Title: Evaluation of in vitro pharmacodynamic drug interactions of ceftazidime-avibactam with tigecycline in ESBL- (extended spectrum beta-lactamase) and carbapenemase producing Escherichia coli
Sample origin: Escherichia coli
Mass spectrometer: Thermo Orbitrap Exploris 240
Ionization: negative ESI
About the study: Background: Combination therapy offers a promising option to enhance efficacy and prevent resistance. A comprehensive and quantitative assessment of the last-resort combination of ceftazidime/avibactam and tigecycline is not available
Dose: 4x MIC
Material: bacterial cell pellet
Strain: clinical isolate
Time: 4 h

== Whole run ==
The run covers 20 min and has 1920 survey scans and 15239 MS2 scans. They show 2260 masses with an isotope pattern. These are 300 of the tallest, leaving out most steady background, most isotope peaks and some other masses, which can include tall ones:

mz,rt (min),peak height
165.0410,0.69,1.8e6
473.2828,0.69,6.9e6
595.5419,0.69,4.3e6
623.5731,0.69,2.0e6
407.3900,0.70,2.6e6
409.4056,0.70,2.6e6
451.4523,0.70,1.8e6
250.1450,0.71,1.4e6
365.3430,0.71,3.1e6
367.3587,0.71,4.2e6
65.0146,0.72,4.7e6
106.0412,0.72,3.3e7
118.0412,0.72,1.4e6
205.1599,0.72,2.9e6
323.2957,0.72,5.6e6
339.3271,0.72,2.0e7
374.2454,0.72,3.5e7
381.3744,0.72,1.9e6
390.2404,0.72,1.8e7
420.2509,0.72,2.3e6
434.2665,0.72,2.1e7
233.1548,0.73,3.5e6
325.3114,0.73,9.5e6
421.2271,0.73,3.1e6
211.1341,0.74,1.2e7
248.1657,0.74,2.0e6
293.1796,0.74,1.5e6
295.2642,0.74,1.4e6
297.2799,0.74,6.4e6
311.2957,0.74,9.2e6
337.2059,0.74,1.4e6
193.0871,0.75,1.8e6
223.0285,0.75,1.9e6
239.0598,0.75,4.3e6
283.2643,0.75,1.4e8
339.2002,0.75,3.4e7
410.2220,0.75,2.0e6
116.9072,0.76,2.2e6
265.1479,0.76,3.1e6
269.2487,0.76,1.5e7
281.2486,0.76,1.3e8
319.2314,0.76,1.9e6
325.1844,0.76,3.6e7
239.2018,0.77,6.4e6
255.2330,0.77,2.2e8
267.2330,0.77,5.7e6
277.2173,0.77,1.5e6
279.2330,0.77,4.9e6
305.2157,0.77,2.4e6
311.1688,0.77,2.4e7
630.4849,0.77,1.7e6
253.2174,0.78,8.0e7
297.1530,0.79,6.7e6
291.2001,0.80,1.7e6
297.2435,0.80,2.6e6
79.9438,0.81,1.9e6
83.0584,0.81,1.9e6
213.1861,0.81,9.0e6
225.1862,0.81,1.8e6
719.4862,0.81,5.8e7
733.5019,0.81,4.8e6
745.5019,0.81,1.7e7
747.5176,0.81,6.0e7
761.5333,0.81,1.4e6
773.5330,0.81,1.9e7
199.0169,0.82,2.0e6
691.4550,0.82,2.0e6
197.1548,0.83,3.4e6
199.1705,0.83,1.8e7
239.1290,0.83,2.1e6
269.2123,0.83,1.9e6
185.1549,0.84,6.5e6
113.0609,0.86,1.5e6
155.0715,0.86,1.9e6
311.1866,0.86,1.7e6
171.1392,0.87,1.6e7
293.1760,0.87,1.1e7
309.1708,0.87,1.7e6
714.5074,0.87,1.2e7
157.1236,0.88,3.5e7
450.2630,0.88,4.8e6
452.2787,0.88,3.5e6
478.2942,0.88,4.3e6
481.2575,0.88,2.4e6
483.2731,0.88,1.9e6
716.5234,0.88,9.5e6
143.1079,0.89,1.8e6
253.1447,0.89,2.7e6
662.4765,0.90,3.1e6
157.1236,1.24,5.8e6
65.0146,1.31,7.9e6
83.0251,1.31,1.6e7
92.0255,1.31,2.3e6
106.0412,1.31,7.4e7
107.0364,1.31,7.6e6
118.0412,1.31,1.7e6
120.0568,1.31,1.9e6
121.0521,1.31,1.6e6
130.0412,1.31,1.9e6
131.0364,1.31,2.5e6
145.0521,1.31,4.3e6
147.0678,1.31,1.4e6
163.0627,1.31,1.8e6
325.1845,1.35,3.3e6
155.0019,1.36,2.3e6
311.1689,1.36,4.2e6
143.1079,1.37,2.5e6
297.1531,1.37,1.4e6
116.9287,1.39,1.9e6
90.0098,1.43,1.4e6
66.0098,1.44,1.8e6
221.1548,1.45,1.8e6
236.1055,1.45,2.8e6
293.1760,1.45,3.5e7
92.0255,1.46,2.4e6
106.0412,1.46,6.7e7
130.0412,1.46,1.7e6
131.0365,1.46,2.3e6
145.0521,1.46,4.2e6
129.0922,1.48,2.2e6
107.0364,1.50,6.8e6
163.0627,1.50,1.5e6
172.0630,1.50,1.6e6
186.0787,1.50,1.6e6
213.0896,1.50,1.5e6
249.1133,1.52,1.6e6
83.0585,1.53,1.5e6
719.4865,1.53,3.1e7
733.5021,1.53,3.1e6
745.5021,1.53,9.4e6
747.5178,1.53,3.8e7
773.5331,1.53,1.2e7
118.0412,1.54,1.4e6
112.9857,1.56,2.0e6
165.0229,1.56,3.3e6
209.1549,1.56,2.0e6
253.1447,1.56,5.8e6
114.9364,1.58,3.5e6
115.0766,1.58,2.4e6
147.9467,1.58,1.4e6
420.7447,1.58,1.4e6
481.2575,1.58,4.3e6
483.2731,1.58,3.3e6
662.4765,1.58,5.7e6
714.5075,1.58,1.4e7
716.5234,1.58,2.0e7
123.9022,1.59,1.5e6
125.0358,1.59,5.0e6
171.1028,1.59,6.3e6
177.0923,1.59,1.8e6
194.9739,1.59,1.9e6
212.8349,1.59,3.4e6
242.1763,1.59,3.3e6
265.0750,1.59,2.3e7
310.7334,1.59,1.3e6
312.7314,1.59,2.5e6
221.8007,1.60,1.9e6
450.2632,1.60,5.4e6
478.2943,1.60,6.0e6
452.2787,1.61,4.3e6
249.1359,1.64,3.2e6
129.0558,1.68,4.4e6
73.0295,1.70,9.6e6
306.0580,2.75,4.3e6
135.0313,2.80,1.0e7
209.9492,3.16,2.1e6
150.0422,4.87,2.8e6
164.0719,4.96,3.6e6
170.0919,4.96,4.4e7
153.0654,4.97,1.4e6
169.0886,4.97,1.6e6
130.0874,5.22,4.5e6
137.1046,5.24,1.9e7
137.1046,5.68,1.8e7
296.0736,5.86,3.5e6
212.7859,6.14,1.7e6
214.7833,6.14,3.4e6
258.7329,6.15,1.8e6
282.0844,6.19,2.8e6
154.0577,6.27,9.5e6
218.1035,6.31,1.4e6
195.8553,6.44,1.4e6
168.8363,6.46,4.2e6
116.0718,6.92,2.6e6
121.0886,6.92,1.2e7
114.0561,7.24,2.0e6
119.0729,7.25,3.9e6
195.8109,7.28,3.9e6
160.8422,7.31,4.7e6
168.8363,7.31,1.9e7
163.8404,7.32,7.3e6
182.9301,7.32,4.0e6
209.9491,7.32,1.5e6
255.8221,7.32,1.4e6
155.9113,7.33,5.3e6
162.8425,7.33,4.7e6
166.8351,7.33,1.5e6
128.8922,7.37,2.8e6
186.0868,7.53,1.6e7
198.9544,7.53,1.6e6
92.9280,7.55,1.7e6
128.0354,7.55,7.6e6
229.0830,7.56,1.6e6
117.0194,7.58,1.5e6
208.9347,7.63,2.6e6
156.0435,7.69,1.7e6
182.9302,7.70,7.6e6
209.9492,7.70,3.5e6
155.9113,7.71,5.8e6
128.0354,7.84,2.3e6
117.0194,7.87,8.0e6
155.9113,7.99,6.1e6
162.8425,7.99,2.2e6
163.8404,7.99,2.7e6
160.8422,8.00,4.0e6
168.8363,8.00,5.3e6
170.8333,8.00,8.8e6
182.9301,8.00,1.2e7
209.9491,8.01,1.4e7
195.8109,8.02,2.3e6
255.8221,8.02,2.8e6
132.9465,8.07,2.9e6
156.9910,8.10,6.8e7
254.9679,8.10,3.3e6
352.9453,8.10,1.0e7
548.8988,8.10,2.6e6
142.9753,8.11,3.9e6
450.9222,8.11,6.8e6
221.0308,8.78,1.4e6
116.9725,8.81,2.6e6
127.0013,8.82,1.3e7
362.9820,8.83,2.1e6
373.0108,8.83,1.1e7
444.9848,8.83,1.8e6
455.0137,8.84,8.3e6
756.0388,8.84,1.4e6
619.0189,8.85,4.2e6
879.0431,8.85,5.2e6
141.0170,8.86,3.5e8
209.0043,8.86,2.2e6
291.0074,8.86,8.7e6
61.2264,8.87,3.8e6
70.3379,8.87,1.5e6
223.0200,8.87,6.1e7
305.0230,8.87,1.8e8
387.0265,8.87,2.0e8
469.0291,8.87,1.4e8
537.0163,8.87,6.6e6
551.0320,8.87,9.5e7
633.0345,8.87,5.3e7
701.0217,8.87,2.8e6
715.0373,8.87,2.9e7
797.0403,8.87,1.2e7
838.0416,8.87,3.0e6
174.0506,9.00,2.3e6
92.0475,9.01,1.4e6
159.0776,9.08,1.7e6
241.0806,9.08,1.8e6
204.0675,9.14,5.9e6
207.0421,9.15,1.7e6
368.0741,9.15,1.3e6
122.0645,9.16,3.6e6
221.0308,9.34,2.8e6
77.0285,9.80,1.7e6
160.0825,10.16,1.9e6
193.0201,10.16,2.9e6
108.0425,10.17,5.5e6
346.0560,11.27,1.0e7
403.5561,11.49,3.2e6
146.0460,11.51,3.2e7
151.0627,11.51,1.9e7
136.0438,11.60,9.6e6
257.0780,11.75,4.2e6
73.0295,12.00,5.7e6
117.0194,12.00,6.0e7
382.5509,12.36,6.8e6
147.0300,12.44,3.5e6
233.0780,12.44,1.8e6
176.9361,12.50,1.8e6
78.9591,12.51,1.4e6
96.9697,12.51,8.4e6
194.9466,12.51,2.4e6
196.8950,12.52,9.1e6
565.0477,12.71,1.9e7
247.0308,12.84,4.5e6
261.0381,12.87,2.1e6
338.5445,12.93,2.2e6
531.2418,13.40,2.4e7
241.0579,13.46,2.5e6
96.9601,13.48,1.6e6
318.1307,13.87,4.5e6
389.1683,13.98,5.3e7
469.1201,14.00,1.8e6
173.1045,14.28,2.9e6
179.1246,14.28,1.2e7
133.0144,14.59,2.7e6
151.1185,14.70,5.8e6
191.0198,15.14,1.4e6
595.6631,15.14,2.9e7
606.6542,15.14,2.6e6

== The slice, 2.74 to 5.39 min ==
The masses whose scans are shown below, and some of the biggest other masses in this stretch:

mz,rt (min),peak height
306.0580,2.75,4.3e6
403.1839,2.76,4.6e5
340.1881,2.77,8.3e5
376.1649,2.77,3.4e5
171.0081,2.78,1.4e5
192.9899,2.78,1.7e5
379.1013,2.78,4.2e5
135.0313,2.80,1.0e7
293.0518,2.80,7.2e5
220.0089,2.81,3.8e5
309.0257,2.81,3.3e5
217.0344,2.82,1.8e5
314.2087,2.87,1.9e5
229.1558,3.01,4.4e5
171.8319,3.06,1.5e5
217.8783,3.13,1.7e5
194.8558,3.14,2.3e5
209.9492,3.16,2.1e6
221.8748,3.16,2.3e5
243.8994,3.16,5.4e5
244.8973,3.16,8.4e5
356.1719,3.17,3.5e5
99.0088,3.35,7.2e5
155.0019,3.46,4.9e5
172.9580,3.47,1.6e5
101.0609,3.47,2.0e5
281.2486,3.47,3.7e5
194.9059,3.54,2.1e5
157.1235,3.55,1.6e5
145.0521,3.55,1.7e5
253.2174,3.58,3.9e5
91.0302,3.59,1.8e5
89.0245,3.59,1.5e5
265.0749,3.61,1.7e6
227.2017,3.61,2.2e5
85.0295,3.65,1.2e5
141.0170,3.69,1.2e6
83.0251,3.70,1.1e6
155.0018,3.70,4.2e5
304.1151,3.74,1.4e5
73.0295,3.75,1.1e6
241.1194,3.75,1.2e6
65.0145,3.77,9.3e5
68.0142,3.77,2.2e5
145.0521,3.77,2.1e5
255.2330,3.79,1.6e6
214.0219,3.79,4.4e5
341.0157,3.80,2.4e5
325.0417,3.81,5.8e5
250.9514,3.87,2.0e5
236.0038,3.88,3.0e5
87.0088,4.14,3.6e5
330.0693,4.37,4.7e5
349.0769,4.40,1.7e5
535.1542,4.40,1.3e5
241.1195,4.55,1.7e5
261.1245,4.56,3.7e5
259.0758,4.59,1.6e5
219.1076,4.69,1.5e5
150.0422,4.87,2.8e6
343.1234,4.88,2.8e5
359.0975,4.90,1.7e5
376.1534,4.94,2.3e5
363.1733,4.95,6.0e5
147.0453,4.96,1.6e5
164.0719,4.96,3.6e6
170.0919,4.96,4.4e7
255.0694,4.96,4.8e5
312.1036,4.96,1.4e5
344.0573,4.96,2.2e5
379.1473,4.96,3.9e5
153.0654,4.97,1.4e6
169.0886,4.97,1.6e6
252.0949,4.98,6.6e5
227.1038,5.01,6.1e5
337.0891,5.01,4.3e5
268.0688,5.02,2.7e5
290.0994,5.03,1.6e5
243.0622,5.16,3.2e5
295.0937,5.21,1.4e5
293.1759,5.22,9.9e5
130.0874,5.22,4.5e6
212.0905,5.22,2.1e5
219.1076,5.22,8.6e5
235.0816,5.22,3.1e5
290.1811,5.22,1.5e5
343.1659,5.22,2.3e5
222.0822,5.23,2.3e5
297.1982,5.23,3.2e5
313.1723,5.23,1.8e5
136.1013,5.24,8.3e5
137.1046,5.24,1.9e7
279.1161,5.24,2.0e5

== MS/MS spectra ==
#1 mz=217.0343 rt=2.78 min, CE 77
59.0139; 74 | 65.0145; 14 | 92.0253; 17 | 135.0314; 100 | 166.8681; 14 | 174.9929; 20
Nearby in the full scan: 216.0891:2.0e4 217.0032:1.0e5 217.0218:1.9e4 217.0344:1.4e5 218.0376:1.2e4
No confident match or formula.

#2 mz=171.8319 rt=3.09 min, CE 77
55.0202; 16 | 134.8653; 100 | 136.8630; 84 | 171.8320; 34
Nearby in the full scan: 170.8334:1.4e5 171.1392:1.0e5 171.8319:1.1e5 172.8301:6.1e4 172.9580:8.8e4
Reads as inorganic or metal-containing ion. A better scan would help confirm this. Confidence 0.78.

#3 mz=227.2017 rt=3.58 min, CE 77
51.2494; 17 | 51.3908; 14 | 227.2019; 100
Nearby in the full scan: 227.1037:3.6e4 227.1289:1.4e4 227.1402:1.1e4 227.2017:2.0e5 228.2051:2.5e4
Ion formula probably C14H27O2-. A better scan would help confirm this.

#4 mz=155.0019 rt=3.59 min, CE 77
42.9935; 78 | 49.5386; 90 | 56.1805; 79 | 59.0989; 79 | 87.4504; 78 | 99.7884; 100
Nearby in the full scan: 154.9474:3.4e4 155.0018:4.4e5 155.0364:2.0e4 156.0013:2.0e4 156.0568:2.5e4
Ion formula probably C3H7O5S-. A better scan would help confirm this. Some main peaks are unassigned, so the spectrum may be mixed.

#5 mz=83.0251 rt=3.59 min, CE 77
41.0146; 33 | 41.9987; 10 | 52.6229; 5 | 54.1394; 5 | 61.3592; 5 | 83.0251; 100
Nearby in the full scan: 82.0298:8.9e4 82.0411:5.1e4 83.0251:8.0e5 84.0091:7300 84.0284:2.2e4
Ion C3H3N2O-, likely [M-H]- of C3H4N2O; structure open. Confidence 0.98.
Peak formulas, by exact mass:
  41.9987: CNO- (C2H3N lost)
  83.0251: C3H3N2O- precursor
Ranked candidates for C3H4N2O [M-H]-:
  N-cyanoacetamide, CC(=O)NC#N 0.35
  not listed 0.65

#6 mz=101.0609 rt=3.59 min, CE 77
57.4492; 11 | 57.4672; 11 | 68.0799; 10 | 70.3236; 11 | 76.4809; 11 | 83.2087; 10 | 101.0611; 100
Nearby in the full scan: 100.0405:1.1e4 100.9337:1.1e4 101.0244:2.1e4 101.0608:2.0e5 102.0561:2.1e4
Ion formula probably C5H9O2-. A better scan would help confirm this.

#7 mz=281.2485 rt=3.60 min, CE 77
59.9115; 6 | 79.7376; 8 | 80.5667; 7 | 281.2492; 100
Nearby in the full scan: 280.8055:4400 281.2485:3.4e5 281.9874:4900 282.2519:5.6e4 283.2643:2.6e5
The ion is C18H33O2-. A better scan would help confirm this.

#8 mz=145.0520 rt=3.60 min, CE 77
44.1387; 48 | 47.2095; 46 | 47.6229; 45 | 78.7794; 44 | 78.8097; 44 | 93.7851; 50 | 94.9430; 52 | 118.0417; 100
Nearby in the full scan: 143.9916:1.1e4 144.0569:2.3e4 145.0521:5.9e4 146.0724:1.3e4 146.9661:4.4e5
The ion is C7H5N4-. A better scan would help confirm this. Some main peaks are unassigned, so the spectrum may be mixed.

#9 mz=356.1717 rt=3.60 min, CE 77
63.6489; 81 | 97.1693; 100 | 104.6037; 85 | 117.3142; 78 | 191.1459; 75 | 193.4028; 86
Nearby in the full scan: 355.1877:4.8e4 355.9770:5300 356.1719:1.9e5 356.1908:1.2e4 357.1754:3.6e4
Ion formula probably C17H26NO7-. A better scan would help confirm this. Some main peaks are unassigned, so the spectrum may be mixed.

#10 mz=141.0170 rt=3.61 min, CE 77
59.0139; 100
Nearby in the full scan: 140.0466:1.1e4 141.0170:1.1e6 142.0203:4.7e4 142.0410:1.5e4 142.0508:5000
Ion formula probably C4H6NaO4-. Another ion of the same compound would help confirm this. Confidence 0.87.
Peak formulas, by exact mass:
  59.0139: C2H3O2- (C2H3NaO2 lost)

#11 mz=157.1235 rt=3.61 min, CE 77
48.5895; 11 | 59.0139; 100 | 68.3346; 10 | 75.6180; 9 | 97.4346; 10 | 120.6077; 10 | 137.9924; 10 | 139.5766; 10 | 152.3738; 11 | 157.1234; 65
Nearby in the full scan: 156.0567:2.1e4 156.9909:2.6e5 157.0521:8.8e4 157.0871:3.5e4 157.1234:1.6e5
Ion C9H17O2-, likely [M-H]- of C9H18O2; structure open. A better scan would help confirm this. Confidence 0.85. The spectrum may be mixed.
Peak formulas, by exact mass:
  59.0139: C2H3O2- (C7H14 lost)
  157.1234: C9H17O2- precursor
Ranked candidates for C9H18O2 [M-H]-:
  Heptyl acetate, CCCCCCCOC(C)=O 0.31
  not listed 0.69

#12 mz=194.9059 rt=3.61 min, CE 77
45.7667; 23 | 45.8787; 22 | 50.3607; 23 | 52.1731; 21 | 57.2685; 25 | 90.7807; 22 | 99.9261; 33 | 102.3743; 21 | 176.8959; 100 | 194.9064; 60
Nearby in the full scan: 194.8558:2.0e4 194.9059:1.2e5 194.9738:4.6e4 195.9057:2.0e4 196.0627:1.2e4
Reads as inorganic or metal-containing ion. Confidence 0.80.

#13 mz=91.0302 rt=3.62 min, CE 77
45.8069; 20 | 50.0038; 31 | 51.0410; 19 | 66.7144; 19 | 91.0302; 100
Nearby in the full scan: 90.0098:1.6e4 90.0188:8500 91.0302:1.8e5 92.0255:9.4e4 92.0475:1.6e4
The ion is C5H3N2-. A better scan would help confirm this.

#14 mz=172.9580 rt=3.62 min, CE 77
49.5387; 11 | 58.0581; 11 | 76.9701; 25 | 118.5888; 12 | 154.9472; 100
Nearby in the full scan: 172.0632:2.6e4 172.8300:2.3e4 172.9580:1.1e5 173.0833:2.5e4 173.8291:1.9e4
The ion is C2H5O5S2-. A better scan would help confirm this. Confidence 0.91.
Peak formulas, by exact mass:
  76.9701: CHO2S- (CH4O3S lost)
  154.9472: C2H3O4S2- (H2O lost)

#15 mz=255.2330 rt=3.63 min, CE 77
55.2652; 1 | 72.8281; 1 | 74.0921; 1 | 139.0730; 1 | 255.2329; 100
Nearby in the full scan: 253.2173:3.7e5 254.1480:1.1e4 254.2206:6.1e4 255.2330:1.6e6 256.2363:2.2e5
The ion is C16H31O2-. A better scan would help confirm this.

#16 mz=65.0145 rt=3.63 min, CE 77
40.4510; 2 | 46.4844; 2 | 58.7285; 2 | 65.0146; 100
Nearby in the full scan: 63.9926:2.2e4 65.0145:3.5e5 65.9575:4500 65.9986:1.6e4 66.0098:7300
Ion formula probably C3HN2-. A better scan would help confirm this.

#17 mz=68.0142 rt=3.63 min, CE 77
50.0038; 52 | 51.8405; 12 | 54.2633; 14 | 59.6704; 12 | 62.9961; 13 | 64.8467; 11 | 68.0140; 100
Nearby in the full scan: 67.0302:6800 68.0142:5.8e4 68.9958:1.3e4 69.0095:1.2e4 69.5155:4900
Ion C3H2NO-, likely [M-H]- of C3H3NO; structure open.

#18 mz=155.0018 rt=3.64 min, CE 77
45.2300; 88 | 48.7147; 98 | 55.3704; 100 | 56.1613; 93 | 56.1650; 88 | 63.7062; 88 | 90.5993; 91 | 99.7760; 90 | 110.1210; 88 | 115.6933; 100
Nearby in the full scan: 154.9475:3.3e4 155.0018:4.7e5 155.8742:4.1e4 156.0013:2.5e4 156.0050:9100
Ion formula probably C3H7O5S-. A better scan would help confirm this. Some main peaks are unassigned, so the spectrum may be mixed.

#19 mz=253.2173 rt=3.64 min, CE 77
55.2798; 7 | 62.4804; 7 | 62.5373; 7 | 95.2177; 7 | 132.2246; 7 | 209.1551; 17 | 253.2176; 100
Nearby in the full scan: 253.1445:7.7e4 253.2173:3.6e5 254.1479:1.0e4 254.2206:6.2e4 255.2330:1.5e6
The ion is C16H29O2-. A better scan would help confirm this.

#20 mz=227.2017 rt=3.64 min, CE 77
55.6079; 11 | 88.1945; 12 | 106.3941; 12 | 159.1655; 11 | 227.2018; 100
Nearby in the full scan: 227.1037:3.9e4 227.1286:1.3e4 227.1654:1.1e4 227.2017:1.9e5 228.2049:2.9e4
Ion formula probably C14H27O2-. A better scan would help confirm this.

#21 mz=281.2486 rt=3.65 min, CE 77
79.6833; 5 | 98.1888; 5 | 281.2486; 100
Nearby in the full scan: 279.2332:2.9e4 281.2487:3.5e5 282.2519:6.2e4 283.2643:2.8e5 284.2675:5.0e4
Ion formula probably C18H33O2-. A better scan would help confirm this.

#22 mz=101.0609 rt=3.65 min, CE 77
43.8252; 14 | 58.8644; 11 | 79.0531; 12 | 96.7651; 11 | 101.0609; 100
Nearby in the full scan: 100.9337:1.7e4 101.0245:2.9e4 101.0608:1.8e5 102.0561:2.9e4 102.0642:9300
The ion is C5H9O2-. A better scan would help confirm this.

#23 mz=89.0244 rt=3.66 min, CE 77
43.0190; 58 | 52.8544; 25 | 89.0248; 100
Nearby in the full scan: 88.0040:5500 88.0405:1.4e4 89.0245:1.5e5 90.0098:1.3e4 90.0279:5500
The ion is C3H5O3-. A better scan would help confirm this. Confidence 0.98.
Peak formulas, by exact mass:
  43.0190: C2H3O- (CH2O2 lost)
  89.0248: C3H5O3- precursor

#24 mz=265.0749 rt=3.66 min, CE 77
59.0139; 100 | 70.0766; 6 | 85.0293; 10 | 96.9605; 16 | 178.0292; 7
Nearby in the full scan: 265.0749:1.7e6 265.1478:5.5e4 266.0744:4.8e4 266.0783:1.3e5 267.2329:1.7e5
The ion is C10H17O6S-. A better scan would help confirm this. Confidence 0.93.
Peak formulas, by exact mass:
  59.0139: C2H3O2-
  85.0293: C4H5O2-
  96.9605: HO4S-

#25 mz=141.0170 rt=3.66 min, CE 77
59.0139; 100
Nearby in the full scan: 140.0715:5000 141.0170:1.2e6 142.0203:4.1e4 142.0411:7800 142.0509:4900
Probably not a sample metabolite as such: salt cluster ion, C4H6O4Na-. A better scan would help confirm this. Confidence 0.95.

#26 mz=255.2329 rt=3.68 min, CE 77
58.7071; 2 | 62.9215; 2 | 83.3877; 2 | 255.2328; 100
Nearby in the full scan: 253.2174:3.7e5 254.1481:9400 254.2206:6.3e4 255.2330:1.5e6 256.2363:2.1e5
The ion is C16H31O2-. A better scan would help confirm this.

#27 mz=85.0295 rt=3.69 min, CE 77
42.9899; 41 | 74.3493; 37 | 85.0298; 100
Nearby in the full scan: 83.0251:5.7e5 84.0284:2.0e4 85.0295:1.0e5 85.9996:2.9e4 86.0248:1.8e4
The ion is C4H5O2-. A better scan would help confirm this.

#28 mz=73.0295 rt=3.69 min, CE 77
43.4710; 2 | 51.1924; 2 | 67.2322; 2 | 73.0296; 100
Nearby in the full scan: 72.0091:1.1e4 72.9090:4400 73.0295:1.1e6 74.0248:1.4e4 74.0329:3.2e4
Ion formula probably C3H5O2-. A better scan would help confirm this.

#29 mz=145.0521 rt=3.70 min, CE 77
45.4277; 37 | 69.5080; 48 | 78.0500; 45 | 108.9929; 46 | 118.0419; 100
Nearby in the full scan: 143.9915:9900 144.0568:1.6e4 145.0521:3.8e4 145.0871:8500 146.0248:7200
Ion C7H5N4-, likely [M-H]- of C7H6N4; structure open. Some main peaks are unassigned, so the spectrum may be mixed.

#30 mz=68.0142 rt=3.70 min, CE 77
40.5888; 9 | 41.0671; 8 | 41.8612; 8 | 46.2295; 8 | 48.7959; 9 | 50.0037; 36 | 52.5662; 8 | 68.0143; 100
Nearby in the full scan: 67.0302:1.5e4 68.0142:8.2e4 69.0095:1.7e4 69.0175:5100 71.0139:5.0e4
The ion is C3H2NO-. A better scan would help confirm this.

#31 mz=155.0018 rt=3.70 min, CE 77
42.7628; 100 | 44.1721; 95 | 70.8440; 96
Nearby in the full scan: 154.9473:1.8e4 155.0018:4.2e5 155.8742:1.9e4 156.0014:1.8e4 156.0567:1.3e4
Ion formula probably C3H7O5S-. A better scan would help confirm this. Some main peaks are unassigned, so the spectrum may be mixed.

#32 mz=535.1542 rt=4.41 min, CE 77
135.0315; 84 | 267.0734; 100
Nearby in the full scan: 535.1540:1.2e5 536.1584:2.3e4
The ion is C20H23N8O10-. Confidence 0.99.
Peak formulas, by exact mass:
  135.0315: C5H3N4O-
  267.0734: C10H11N4O5-

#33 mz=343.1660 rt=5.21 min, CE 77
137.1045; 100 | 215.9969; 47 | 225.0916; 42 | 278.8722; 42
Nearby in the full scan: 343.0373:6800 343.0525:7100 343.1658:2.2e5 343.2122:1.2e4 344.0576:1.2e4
Ion formula probably C19H23N2O4-. Some main peaks are unassigned, so the spectrum may be mixed.

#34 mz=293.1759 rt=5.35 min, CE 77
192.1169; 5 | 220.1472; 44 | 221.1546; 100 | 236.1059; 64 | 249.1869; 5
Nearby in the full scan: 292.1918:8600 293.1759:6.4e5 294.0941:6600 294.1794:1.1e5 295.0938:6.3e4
The ion is best explained as C17H25O4-.
Peak formulas, by exact mass:
  220.1472: C14H20O2-•
  221.1546: C14H21O2- (C3H4O2 lost)
  236.1059: C13H16O4-•
  249.1869: C16H25O2- (CO2 lost)

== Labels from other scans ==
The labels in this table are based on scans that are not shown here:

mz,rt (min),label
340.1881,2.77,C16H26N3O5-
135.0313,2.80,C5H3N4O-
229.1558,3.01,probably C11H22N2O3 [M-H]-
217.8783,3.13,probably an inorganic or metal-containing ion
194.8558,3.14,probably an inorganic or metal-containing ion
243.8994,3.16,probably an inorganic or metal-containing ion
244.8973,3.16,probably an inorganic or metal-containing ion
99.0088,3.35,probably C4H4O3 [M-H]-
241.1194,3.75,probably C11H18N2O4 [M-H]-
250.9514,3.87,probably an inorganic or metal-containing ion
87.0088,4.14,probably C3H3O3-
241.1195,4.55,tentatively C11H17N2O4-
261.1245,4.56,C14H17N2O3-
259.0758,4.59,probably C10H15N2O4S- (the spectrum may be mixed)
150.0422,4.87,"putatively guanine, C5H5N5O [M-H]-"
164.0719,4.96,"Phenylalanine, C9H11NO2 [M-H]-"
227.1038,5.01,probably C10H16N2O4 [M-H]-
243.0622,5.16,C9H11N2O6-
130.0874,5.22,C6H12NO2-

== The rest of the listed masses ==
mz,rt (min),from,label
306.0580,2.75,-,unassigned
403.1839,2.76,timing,probably [M+NO3]- of the molecule that gives 340.1881 (C16H27N3O5)
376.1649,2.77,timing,probably [M+Cl]- of the molecule that gives 340.1881 (C16H27N3O5)
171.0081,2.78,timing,probably [M+Cl]- of the molecule that gives 135.0313 (C5H4N4O)
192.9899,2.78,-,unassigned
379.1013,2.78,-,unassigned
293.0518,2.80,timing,probably [2M+Na-2H]- of the molecule that gives 135.0313 (C5H4N4O)
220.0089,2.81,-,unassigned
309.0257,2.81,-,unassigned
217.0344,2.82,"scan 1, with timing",probably [M-H+CH3COONa]- of the molecule that gives 135.0313 (C5H4N4O)
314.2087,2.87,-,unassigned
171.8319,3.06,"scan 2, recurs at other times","probably an inorganic or metal-containing ion (perhaps background, or a peak's tail)"
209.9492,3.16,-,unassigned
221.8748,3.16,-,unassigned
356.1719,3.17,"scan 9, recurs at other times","tentatively C17H26NO7- (the spectrum may be mixed) (perhaps background, or a peak's tail)"
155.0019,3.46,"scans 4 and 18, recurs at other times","tentatively C3H7O5S- (the spectrum may be mixed) (perhaps background, or a peak's tail)"
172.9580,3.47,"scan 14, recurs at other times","probably C2H5O5S2- (perhaps background, or a peak's tail)"
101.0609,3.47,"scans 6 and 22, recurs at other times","tentatively C5H9O2- (perhaps background, or a peak's tail)"
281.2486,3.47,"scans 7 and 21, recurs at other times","probably C18H33O2- (perhaps background, or a peak's tail)"
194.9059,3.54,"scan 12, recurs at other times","probably an inorganic or metal-containing ion (perhaps background, or a peak's tail)"
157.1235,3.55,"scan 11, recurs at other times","probably C9H18O2 [M-H]- (the spectrum may be mixed) (perhaps background, or a peak's tail)"
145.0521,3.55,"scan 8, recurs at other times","probably C7H5N4- (the spectrum may be mixed) (perhaps background, or a peak's tail)"
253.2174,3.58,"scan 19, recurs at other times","probably C16H29O2- (perhaps background, or a peak's tail)"
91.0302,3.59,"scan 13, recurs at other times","probably C5H3N2- (perhaps background, or a peak's tail)"
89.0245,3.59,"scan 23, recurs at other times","probably C3H5O3- (perhaps background, or a peak's tail)"
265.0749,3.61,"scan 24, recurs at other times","probably C10H17O6S- (perhaps background, or a peak's tail)"
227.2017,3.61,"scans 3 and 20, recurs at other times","tentatively C14H27O2- (perhaps background, or a peak's tail)"
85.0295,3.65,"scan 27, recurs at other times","probably C4H5O2- (perhaps background, or a peak's tail)"
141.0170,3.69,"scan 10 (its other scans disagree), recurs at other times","tentatively C4H6NaO4- (perhaps background, or a peak's tail)"
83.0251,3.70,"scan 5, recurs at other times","probably C3H4N2O [M-H]- (perhaps background, or a peak's tail)"
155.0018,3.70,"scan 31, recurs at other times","tentatively C3H7O5S- (the spectrum may be mixed) (perhaps background, or a peak's tail)"
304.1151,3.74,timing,probably [M+NO3]- of the molecule that gives 241.1194 (C11H18N2O4)
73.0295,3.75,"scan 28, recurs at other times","tentatively C3H5O2- (perhaps background, or a peak's tail)"
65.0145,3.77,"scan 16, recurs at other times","tentatively C3HN2- (perhaps background, or a peak's tail)"
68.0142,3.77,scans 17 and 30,probably C3H3NO [M-H]-
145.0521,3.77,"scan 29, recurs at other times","probably C7H6N4 [M-H]- (the spectrum may be mixed) (perhaps background, or a peak's tail)"
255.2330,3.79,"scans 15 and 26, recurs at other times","probably C16H31O2- (perhaps background, or a peak's tail)"
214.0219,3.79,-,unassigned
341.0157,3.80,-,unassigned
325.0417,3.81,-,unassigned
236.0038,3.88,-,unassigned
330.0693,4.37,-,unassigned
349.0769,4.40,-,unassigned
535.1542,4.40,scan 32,C20H23N8O10-
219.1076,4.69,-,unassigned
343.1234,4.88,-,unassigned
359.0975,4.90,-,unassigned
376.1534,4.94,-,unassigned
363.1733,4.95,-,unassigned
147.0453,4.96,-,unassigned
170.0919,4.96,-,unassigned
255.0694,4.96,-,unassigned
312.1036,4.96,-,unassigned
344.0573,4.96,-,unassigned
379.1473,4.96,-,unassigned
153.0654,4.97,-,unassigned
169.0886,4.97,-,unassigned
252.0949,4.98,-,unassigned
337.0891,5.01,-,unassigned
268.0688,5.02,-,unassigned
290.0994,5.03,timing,probably [M+NO3]- of the molecule that gives 227.1038 (C10H16N2O4)
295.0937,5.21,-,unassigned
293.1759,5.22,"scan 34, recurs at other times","C17H25O4- (perhaps background, or a peak's tail)"
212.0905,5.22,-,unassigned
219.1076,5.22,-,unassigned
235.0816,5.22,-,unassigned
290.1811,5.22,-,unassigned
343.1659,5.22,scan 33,tentatively C19H23N2O4- (the spectrum may be mixed)
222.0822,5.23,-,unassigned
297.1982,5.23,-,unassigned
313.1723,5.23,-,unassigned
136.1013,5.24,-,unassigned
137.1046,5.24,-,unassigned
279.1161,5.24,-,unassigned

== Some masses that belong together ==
- At 2.77 min, 3 masses probably come from one molecule, C16H27N3O5: 340.1881 [M-H]-, 376.1649 [M+Cl]- and 403.1839 [M+NO3]-.
- At 2.80 min, 4 masses probably come from one molecule, C5H4N4O: 135.0313 [M-H]-, 171.0081 [M+Cl]-, 217.0344 [M-H+CH3COONa]- and 293.0518 [2M+Na-2H]-.
- At 3.75 min, 2 masses probably come from one molecule, C11H18N2O4: 241.1194 [M-H]- and 304.1151 [M+NO3]-.
- At 5.01 min, 2 masses probably come from one molecule, C10H16N2O4: 227.1038 [M-H]- and 290.0994 [M+NO3]-.